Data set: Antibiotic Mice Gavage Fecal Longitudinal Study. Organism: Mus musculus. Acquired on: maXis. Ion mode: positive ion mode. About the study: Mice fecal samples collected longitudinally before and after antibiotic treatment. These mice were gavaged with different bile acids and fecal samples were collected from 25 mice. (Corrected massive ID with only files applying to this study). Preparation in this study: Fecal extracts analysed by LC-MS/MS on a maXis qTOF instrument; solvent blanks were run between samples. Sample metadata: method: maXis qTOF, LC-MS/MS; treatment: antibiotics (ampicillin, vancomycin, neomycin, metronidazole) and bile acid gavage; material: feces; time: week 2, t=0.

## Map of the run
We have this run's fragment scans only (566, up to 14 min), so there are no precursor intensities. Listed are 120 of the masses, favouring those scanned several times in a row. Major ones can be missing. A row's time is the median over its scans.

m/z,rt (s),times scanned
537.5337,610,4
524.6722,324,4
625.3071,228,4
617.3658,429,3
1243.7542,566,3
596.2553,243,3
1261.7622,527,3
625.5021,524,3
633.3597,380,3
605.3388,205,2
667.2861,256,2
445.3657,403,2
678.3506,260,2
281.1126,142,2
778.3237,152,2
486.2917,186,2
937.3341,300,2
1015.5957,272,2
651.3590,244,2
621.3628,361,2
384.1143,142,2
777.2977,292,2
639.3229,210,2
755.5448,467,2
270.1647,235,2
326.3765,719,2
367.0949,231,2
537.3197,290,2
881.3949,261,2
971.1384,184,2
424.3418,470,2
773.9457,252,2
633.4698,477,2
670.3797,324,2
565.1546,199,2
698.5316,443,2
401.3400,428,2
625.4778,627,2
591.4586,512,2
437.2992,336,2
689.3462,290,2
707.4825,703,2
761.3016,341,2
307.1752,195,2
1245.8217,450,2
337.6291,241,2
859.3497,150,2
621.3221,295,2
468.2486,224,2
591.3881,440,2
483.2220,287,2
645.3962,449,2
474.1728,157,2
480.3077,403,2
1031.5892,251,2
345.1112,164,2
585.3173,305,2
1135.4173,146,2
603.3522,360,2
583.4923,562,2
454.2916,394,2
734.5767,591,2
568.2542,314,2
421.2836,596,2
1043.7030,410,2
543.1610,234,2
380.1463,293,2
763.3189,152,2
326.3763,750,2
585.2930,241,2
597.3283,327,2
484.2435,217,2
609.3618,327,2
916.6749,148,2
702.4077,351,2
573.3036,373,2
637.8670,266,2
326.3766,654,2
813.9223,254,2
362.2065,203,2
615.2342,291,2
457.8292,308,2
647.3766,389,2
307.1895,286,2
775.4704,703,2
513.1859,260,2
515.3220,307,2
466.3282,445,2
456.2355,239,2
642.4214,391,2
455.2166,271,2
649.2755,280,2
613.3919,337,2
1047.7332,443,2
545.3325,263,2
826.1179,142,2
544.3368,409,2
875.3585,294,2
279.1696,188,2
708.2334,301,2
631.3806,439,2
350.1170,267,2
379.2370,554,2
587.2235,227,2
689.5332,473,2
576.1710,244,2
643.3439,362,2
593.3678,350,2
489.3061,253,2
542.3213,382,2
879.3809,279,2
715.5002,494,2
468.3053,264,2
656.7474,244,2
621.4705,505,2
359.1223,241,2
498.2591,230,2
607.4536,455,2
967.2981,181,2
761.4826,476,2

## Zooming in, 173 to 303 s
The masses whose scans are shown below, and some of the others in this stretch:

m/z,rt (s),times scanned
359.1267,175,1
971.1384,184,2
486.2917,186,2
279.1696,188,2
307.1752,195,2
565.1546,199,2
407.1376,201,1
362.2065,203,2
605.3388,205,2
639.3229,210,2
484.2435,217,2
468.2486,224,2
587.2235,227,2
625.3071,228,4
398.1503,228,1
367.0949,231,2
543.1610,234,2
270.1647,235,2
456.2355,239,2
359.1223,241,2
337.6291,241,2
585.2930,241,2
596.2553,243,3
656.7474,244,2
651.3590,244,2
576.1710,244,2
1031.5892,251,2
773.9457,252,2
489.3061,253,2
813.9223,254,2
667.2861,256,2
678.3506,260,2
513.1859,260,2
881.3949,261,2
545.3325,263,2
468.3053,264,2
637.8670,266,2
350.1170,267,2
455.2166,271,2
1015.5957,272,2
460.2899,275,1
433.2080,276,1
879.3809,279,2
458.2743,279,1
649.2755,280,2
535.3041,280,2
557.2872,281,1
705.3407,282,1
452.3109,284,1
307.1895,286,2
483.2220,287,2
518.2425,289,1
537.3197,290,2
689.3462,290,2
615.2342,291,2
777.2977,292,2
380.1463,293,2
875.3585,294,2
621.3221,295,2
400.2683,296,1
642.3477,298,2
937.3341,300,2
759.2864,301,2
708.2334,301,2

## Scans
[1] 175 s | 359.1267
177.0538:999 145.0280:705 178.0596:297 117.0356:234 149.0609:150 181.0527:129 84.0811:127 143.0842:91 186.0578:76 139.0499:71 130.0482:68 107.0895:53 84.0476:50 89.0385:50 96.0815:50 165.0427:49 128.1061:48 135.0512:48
Fragments with one fitting formula: 139.0499 C6H7N2O2+, 89.0385 C7H5+, 84.0811 C5H10N+. No formula scored well. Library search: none.

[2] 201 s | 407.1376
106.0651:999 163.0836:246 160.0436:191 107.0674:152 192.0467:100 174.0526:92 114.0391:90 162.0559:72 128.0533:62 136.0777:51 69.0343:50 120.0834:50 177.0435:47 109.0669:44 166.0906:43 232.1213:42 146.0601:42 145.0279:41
[M+H]+ of C18H22N4O5S; a weak lead is CNC(=O)NC(C(=O)NC1C(=O)N2C1SC(C)(C)C2C(=O)O)c1ccccc1 or something close to it.
Assigned peaks:
- m/z 69.0343 C4H5O+
- m/z 106.0651 C7H8N+
- m/z 120.0834 C5H14NS+
- m/z 128.0533 C6H10NS+
- m/z 145.0279 C9H5O2+
- m/z 146.0601 C9H8NO+
- m/z 192.0467 C10H10NOS+

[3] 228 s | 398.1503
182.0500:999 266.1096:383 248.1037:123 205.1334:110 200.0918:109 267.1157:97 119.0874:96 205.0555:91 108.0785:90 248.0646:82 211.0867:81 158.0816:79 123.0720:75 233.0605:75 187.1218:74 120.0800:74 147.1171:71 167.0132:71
Neutral losses: C5H8O4 to 266.1096. Fragments with one fitting formula: 158.0816 C7H12NO3+, 147.1171 C11H15+, 120.0800 C8H10N+. No formula scored well. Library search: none.

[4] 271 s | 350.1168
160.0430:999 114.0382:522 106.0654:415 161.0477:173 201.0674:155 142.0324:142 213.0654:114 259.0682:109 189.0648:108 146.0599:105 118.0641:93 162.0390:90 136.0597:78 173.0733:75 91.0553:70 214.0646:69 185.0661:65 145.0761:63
[M+H]+ of C16H19N3O4S; probably Ampicillin, CC1(C)SC2C(NC(=O)C(N)c3ccccc3)C(=O)N2C1C(=O)O or a near isomer.
Assigned peaks:
- m/z 106.0654 C7H8N+
- m/z 118.0641 C8H8N+
- m/z 136.0597 C4H10NO4+
- m/z 142.0324 C6H8NOS+
- m/z 145.0761 C9H9N2+
- m/z 146.0599 C9H8NO+
- m/z 160.0430 C6H10NO2S+ (C10H10N2O2 lost)
- m/z 173.0733 C7H13N2OS+ (C9H7NO3 lost)
- m/z 189.0648 C10H9N2O2+ (C6H11NO2S lost)
- m/z 213.0654 C12H9N2O2+ (C4H11NO2S lost)
- m/z 214.0646 C8H12N3O2S+ (C8H8O2 lost)

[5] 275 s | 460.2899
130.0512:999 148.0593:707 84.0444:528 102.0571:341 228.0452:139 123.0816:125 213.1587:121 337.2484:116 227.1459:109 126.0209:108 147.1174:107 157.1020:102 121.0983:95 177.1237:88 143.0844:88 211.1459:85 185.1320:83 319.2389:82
Best ion formula, uncertain: C23H42NO8+.

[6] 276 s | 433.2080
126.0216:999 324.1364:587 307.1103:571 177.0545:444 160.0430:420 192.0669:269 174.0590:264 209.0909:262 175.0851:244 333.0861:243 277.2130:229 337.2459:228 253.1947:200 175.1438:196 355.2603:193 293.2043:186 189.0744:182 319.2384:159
No formula scored well. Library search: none.

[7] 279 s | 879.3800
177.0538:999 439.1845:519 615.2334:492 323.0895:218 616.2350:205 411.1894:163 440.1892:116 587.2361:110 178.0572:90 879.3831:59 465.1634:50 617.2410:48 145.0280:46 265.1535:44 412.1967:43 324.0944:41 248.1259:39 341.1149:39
Likely formula C48H54N4O12 ([M+H]+, ion C48H55N4O12+).
Assigned peaks:
- m/z 145.0280 C9H5O2+
- m/z 177.0538 C10H9O3+
- m/z 265.1535 C14H21N2O3+
- m/z 323.0895 C17H13N3O4+•
- m/z 411.1894 C23H27N2O5+
- m/z 412.1967 C20H30NO8+
- m/z 439.1845 C24H27N2O6+
- m/z 615.2334 C34H35N2O9+
- m/z 879.3831 C48H55N4O12+ precursor

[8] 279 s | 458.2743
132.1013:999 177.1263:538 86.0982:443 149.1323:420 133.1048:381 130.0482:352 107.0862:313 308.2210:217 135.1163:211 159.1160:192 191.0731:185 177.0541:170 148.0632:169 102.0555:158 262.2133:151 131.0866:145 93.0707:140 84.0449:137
The ion is C23H40NO8+. Class: Carboxylic acids and derivatives. A better scan would help confirm this.
Assigned peaks:
- m/z 84.0449 C4H6NO+
- m/z 93.0707 C7H9+
- m/z 102.0555 C4H8NO2+
- m/z 107.0862 C8H11+
- m/z 132.1013 C6H14NO2+
- m/z 135.1163 C10H15+
- m/z 149.1323 C11H17+
- m/z 159.1160 C12H15+
- m/z 177.0541 C10H9O3+
- m/z 177.1263 C12H17O+
- m/z 191.0731 C14H9N+•
- m/z 308.2210 C18H30NO3+ (C5H10O5 lost)

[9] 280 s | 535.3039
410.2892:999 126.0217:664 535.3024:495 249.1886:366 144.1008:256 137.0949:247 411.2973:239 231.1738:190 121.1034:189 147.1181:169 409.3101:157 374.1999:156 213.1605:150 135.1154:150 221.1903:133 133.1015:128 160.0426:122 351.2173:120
Best ion formula, uncertain: C25H47N2O8S+.
Structure candidates for C25H46N2O8S [M+H]+, most likely first:
- C[N+](C)(C)CC(CC(=O)[O-])OC(=O)CCCCCCCC=CCCCCCC(=O)NCCS(=O)(=O)O (in silico): 0.22
- other: 0.78
Assigned peaks:
- m/z 126.0217 C2H8NO3S+
- m/z 133.1015 C10H13+
- m/z 144.1008 C7H14NO2+
- m/z 160.0426 C6H10NO2S+
- m/z 221.1903 C15H25O+
- m/z 231.1738 C16H23O+
- m/z 249.1886 C13H29O2S+
- m/z 351.2173 C20H31O5+
- m/z 374.1999 C18H32NO5S+ (C7H15NO3 lost)
- m/z 410.2892 C23H40NO5+ (C2H7NO3S lost)
- m/z 411.2973 C23H41NO5+•
- m/z 535.3024 C25H47N2O8S+ precursor

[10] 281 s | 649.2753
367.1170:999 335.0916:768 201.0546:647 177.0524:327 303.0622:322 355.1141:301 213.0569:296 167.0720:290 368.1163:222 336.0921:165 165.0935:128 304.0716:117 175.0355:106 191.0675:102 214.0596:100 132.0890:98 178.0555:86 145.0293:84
Likely formula C35H40N2O10 ([M+H]+, ion C35H41N2O10+).
Structure candidates for C35H40N2O10 [M+H]+, most likely first:
- COc1cc(C=CC(=O)NCCCCNC(=O)C=Cc2cc(OC)c3c(c2)C(CO)C(c2cc(OC)c(O)c(OC)c2)O3)ccc1O (in silico): 0.10
- other: 0.90
Assigned peaks:
- m/z 167.0720 C12H9N+•
- m/z 175.0355 C5H7N2O5+
- m/z 201.0546 C12H9O3+
- m/z 304.0716 C19H12O4+•
- m/z 335.0916 C20H15O5+
- m/z 355.1141 C15H19N2O8+
- m/z 367.1170 C21H19O6+
- m/z 368.1163 C23H16N2O3+•

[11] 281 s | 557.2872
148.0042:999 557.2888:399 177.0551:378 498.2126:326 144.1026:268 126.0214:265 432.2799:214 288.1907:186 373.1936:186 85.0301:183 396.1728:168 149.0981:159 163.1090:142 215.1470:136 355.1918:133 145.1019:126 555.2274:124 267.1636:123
Best ion formula, uncertain: C25H46N2NaO8S+. This ion alone may not settle the call.
Assigned peaks:
- m/z 126.0214 C2H8NO3S+
- m/z 144.1026 C7H14NO2+
- m/z 145.1019 C11H13+
- m/z 148.0042 C2H7NNaO3S+
- m/z 163.1090 C9H16NaO+
- m/z 177.0551 C10H9O3+
- m/z 215.1470 C12H23OS+
- m/z 288.1907 C19H28S+•
- m/z 373.1936 C15H30N2NaO7+ (C10H16OS lost)
- m/z 498.2126 C22H37NNaO8S+ (C3H9N lost)
- m/z 557.2888 C25H46N2NaO8S+ precursor

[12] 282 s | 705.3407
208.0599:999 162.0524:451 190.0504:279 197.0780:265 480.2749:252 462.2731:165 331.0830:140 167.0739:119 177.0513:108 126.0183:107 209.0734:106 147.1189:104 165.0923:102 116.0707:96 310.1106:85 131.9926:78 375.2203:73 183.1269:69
Fragments with one fitting formula: 126.0183 C5H4NO3+, 116.0707 C5H10NO2+. No formula scored well. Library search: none.

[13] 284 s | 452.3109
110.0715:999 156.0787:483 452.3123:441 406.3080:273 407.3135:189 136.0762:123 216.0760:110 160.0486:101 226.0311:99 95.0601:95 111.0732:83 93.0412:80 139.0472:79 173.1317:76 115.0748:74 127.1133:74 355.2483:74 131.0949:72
Likely formula C24H41N3O5 ([M+H]+, ion C24H42N3O5+).
Structure candidates for C24H41N3O5 [M+H]+, most likely first:
- O=C(O)CCCCCCCCCCCCCCCCC(=O)NC(Cc1cnc[nH]1)C(=O)O (in silico): 0.12
- other: 0.88
Assigned peaks:
- m/z 95.0601 C5H7N2+
- m/z 110.0715 C5H8N3+
- m/z 115.0748 C6H11O2+
- m/z 136.0762 C8H10NO+
- m/z 173.1317 C13H17+
- m/z 216.0760 C11H10N3O2+
- m/z 355.2483 C20H35O5+ (C4H7N3 lost)
- m/z 407.3135 C23H41N3O3+•
- m/z 452.3123 C24H42N3O5+ precursor

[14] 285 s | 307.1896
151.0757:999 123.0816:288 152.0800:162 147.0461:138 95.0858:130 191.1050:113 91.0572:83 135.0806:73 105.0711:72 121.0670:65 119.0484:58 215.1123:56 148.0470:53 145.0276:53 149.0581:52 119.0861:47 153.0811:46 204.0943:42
Likely formula C18H26O4 ([M+H]+, ion C18H27O4+). A better scan would help confirm this.
Structure candidates for C18H26O4 [M+H]+, most likely first:
- 5'-Carboxy-gamma-chromanol, Cc1c(O)cc2c(c1C)OC(C)(CCCC(C)C(=O)O)CC2: 0.29
- other: 0.71
Assigned peaks:
- m/z 95.0858 C7H11+
- m/z 119.0484 C8H7O+ (C10H20O3 lost)
- m/z 119.0861 C9H11+ (C9H16O4 lost)
- m/z 135.0806 C9H11O+ (C9H16O3 lost)
- m/z 145.0276 C9H5O2+
- m/z 151.0757 C9H11O2+ (C9H16O2 lost)

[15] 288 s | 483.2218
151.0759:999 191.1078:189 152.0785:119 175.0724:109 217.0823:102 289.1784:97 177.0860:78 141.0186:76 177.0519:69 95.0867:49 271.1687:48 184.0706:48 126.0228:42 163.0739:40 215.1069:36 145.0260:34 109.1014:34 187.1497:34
Best ion formula, uncertain: C24H35O10+. This ion alone may not settle the call.
Assigned peaks:
- m/z 141.0186 C6H5O4+
- m/z 151.0759 C9H11O2+
- m/z 271.1687 C18H23O2+
- m/z 289.1784 C18H25O3+ (C6H10O7 lost)

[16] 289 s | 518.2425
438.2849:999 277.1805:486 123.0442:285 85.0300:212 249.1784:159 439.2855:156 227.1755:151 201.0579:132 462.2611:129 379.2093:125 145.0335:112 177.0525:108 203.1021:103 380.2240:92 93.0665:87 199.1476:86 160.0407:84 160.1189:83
Likely formula C24H39NO9S ([M+H]+, ion C24H40NO9S+). A better scan would help confirm this.
Structure candidates for C24H39NO9S [M+H]+, most likely first:
- C[N+](C)(C)CC(CC(=O)[O-])OC(=O)CCCCCCCCCCc1cc(O)cc(OS(=O)(=O)O)c1 (in silico): 0.16
- other: 0.84
Assigned peaks:
- m/z 123.0442 C7H7O2+
- m/z 199.1476 C15H19+
- m/z 201.0579 C9H13O3S+
- m/z 277.1805 C17H25O3+
- m/z 380.2240 C21H34NO3S+ (C3H6O6 lost)
- m/z 438.2849 C24H40NO6+ (SO3 lost)

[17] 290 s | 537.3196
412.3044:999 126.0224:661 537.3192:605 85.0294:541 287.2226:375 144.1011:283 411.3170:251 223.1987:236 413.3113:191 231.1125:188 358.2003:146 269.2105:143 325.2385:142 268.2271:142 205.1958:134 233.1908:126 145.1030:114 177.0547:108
Likely formula C25H48N2O8S ([M+H]+, ion C25H49N2O8S+).
Structure candidates for C25H48N2O8S [M+H]+, most likely first:
- C[N+](C)(C)CC(CC(=O)[O-])OC(=O)CCCCCCCCCCCCCCC(=O)NCCS(=O)(=O)O (in silico): 0.22
- other: 0.78
Assigned peaks:
- m/z 126.0224 C2H8NO3S+
- m/z 144.1011 C7H14NO2+
- m/z 177.0547 C10H9O3+
- m/z 205.1958 C15H25+
- m/z 231.1125 C13H15N2O2+
- m/z 268.2271 C16H30NO2+
- m/z 269.2105 C16H29O3+
- m/z 325.2385 C22H31NO+•
- m/z 412.3044 C23H42NO5+ (C2H7NO3S lost)
- m/z 537.3192 C25H49N2O8S+ precursor

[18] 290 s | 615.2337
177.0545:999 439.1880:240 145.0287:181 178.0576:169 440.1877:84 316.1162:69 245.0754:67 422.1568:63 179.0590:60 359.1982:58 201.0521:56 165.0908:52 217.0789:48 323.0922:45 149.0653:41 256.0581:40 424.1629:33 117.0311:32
Best ion formula, uncertain: C34H35N2O9+.
Assigned peaks:
- m/z 145.0287 C9H5O2+
- m/z 165.0908 C10H13O2+
- m/z 177.0545 C10H9O3+
- m/z 316.1162 C17H18NO5+
- m/z 323.0922 C19H15O5+
- m/z 439.1880 C29H27O4+ (C5H8N2O5 lost)

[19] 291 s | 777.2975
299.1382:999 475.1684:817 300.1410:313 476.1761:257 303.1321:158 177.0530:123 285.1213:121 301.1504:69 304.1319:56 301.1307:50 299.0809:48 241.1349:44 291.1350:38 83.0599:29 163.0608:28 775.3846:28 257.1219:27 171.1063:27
Likely formula C39H44N4O13 ([M+H]+, ion C39H45N4O13+).
Assigned peaks:
- m/z 177.0530 C8H7N3O2+•
- m/z 285.1213 C13H19NO6+•
- m/z 299.0809 C19H11N2O2+
- m/z 299.1382 C17H19N2O3+
- m/z 301.1504 C12H21N4O5+
- m/z 303.1321 C13H21NO7+•
- m/z 304.1319 C20H18NO2+
- m/z 476.1761 C20H30NO12+

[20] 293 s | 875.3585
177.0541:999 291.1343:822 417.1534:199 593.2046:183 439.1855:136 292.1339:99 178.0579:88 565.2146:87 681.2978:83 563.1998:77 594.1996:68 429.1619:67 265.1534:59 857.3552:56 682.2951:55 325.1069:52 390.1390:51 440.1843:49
Best ion formula, uncertain: C46H55N2O15+.
Assigned peaks:
- m/z 177.0541 C10H9O3+
- m/z 265.1534 C14H21N2O3+
- m/z 291.1343 C15H19N2O4+
- m/z 292.1339 C19H18NO2+
- m/z 325.1069 C19H17O5+
- m/z 390.1390 C16H24NO10+
- m/z 417.1534 C22H25O8+
- m/z 429.1619 C34H21+
- m/z 439.1855 C24H27N2O6+
- m/z 440.1843 C28H26NO4+
- m/z 563.1998 C30H31N2O9+
- m/z 593.2046 C35H31NO8+•

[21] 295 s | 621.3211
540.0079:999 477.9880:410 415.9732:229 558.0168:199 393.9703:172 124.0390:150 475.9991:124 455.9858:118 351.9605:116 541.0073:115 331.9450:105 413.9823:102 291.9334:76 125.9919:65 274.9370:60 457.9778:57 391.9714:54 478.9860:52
Best ion formula, uncertain: C29H45N6O9+. A better scan would help confirm this. Some main peaks are unassigned, so the spectrum may be mixed.

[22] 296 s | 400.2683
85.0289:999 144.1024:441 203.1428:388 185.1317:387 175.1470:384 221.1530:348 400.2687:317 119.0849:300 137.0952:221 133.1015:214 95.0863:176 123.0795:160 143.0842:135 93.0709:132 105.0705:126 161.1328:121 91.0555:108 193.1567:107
acylcarnitine; CAR 14:2;O2; C21H37NO6; [M+H]+. Only the carbons, unsaturation and extra oxygens of the chain are known.
Assigned peaks:
- m/z 85.0289 C4H5O2+
- m/z 95.0863 C7H11+
- m/z 105.0705 C8H9+
- m/z 119.0849 C9H11+
- m/z 123.0795 C8H11O+
- m/z 133.1015 C10H13+
- m/z 137.0952 C9H13O+
- m/z 144.1024 C7H14NO2+
- m/z 161.1328 C12H17+
- m/z 175.1470 C13H19+
- m/z 185.1317 C14H17+
- m/z 203.1428 C14H19O+
- m/z 221.1530 C14H21O2+ (C7H17NO4 lost)
- m/z 400.2687 C21H38NO6+ precursor

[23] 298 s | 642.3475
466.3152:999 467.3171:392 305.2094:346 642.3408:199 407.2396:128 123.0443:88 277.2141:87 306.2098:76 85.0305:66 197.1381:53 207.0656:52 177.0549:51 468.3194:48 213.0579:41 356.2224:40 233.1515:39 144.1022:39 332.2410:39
Likely formula C32H51NO12 ([M+H]+, ion C32H52NO12+).
Structure candidates for C32H51NO12 [M+H]+, most likely first:
- C[N+](C)(C)CC(CC(=O)[O-])OC(=O)CCCCCCCCCCCCc1cc(O)cc(OC2OC(C(=O)O)C(O)C(O)C2O)c1 (in silico): 0.16
- other: 0.84
Assigned peaks:
- m/z 123.0443 C7H7O2+
- m/z 177.0549 C10H9O3+
- m/z 207.0656 C11H11O4+
- m/z 466.3152 C26H44NO6+ (C6H8O6 lost)
- m/z 642.3408 C32H52NO12+ precursor

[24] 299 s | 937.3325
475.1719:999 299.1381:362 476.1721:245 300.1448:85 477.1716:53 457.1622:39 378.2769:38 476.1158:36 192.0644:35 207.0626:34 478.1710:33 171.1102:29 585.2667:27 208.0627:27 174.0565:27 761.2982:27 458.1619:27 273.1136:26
[M+H]+ of C45H52N4O18; a weak lead is Bilirubin diglucuronide, C=CC1=C(C)C(=Cc2[nH]c(Cc3[nH]c(C=C4NC(=O)C(C)=C4C=C)c(C)c3CCC(=O)OC3OC(C(=O)O)C(O)C(O)C3O)c(CCC(=O)OC3OC(C(=O)O)C(O)C(O)C3O)c2C)NC1=O or something close to it.
Structure candidates for C45H52N4O18 [M+H]+, most likely first:
- Bilirubin diglucuronide, C=CC1=C(C)C(=Cc2[nH]c(Cc3[nH]c(C=C4NC(=O)C(C)=C4C=C)c(C)c3CCC(=O)OC3OC(C(=O)O)C(O)C(O)C3O)c(CCC(=O)OC3OC(C(=O)O)C(O)C(O)C3O)c2C)NC1=O: 0.30
- C=CC1=C(C)C(OC(=O)C2OC(O)C(O)C(O)C2O)=NC1=Cc1[nH]c(Cc2[nH]c(C=C3N=C(OC(=O)C4OC(O)C(O)C(O)C4O)C(C=C)=C3C)c(C)c2CCC(=O)O)c(CCC(=O)O)c1C: 0.04
- other: 0.66
Assigned peaks:
- m/z 299.1381 C17H19N2O3+
- m/z 300.1448 C14H22NO6+
- m/z 475.1719 C23H27N2O9+
- m/z 476.1721 C15H30N3O14+

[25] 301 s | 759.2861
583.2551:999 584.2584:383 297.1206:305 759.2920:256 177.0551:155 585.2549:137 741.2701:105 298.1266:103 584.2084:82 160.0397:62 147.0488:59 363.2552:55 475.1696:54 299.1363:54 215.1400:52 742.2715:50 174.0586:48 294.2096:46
Likely formula C39H42N4O12 ([M+H]+, ion C39H43N4O12+).
Assigned peaks:
- m/z 160.0397 C9H6NO2+
- m/z 177.0551 C10H9O3+
- m/z 297.1206 C14H19NO6+•
- m/z 475.1696 C23H27N2O9+
- m/z 583.2551 C33H35N4O6+ (C6H8O6 lost)
- m/z 584.2084 C37H30NO6+
- m/z 585.2549 C29H37N4O9+ (C10H6O3 lost)
- m/z 759.2920 C39H43N4O12+ precursor

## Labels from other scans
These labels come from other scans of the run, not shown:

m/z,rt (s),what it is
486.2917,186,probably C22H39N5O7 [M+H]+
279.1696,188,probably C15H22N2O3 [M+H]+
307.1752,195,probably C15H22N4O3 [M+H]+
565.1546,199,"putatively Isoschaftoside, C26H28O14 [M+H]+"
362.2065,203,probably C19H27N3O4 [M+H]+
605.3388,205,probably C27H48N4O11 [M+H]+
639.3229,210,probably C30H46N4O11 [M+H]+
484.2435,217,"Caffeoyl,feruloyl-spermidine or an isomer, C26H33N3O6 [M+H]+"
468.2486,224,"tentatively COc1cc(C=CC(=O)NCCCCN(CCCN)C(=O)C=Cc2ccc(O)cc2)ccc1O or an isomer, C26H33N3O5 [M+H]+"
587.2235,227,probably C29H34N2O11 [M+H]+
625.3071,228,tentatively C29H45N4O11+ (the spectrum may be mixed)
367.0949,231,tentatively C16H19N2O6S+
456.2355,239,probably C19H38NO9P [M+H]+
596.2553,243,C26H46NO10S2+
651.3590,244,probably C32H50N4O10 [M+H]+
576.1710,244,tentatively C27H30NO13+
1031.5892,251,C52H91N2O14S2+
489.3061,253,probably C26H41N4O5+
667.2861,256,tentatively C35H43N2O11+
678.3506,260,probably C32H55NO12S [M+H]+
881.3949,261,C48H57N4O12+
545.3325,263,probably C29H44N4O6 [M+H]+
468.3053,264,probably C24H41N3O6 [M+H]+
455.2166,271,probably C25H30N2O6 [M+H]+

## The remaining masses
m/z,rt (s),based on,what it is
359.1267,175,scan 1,unassigned
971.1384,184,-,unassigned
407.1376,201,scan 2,"tentatively CNC(=O)NC(C(=O)NC1C(=O)N2C1SC(C)(C)C2C(=O)O)c1ccccc1 or an isomer, C18H22N4O5S [M+H]+"
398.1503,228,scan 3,unassigned
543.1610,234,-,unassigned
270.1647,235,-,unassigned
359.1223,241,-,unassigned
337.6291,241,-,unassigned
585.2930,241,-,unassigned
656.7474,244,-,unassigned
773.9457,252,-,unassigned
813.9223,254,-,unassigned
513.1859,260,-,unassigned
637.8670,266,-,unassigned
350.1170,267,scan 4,"likely Ampicillin or an isomer, C16H19N3O4S [M+H]+"
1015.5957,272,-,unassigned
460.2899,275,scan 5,tentatively C23H42NO8+
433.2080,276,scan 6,unassigned
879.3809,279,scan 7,probably C48H54N4O12 [M+H]+
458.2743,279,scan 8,probably C23H40NO8+
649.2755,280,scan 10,probably C35H40N2O10 [M+H]+
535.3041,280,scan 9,tentatively C25H47N2O8S+
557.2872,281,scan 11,tentatively C25H46N2NaO8S+
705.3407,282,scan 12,unassigned
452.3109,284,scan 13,probably C24H41N3O5 [M+H]+
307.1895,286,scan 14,probably C18H26O4 [M+H]+
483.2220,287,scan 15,tentatively C24H35O10+
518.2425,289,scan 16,probably C24H39NO9S [M+H]+
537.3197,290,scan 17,probably C25H48N2O8S [M+H]+
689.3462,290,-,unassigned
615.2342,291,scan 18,tentatively C34H35N2O9+
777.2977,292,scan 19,probably C39H44N4O13 [M+H]+
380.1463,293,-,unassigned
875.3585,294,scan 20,tentatively C46H55N2O15+
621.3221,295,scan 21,tentatively C29H45N6O9+ (the spectrum may be mixed)
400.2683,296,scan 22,"CAR 14:2;O2, C21H37NO6 [M+H]+"
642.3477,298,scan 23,probably C32H51NO12 [M+H]+
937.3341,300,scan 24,"tentatively Bilirubin diglucuronide or an isomer, C45H52N4O18 [M+H]+"
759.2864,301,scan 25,probably C39H42N4O12 [M+H]+
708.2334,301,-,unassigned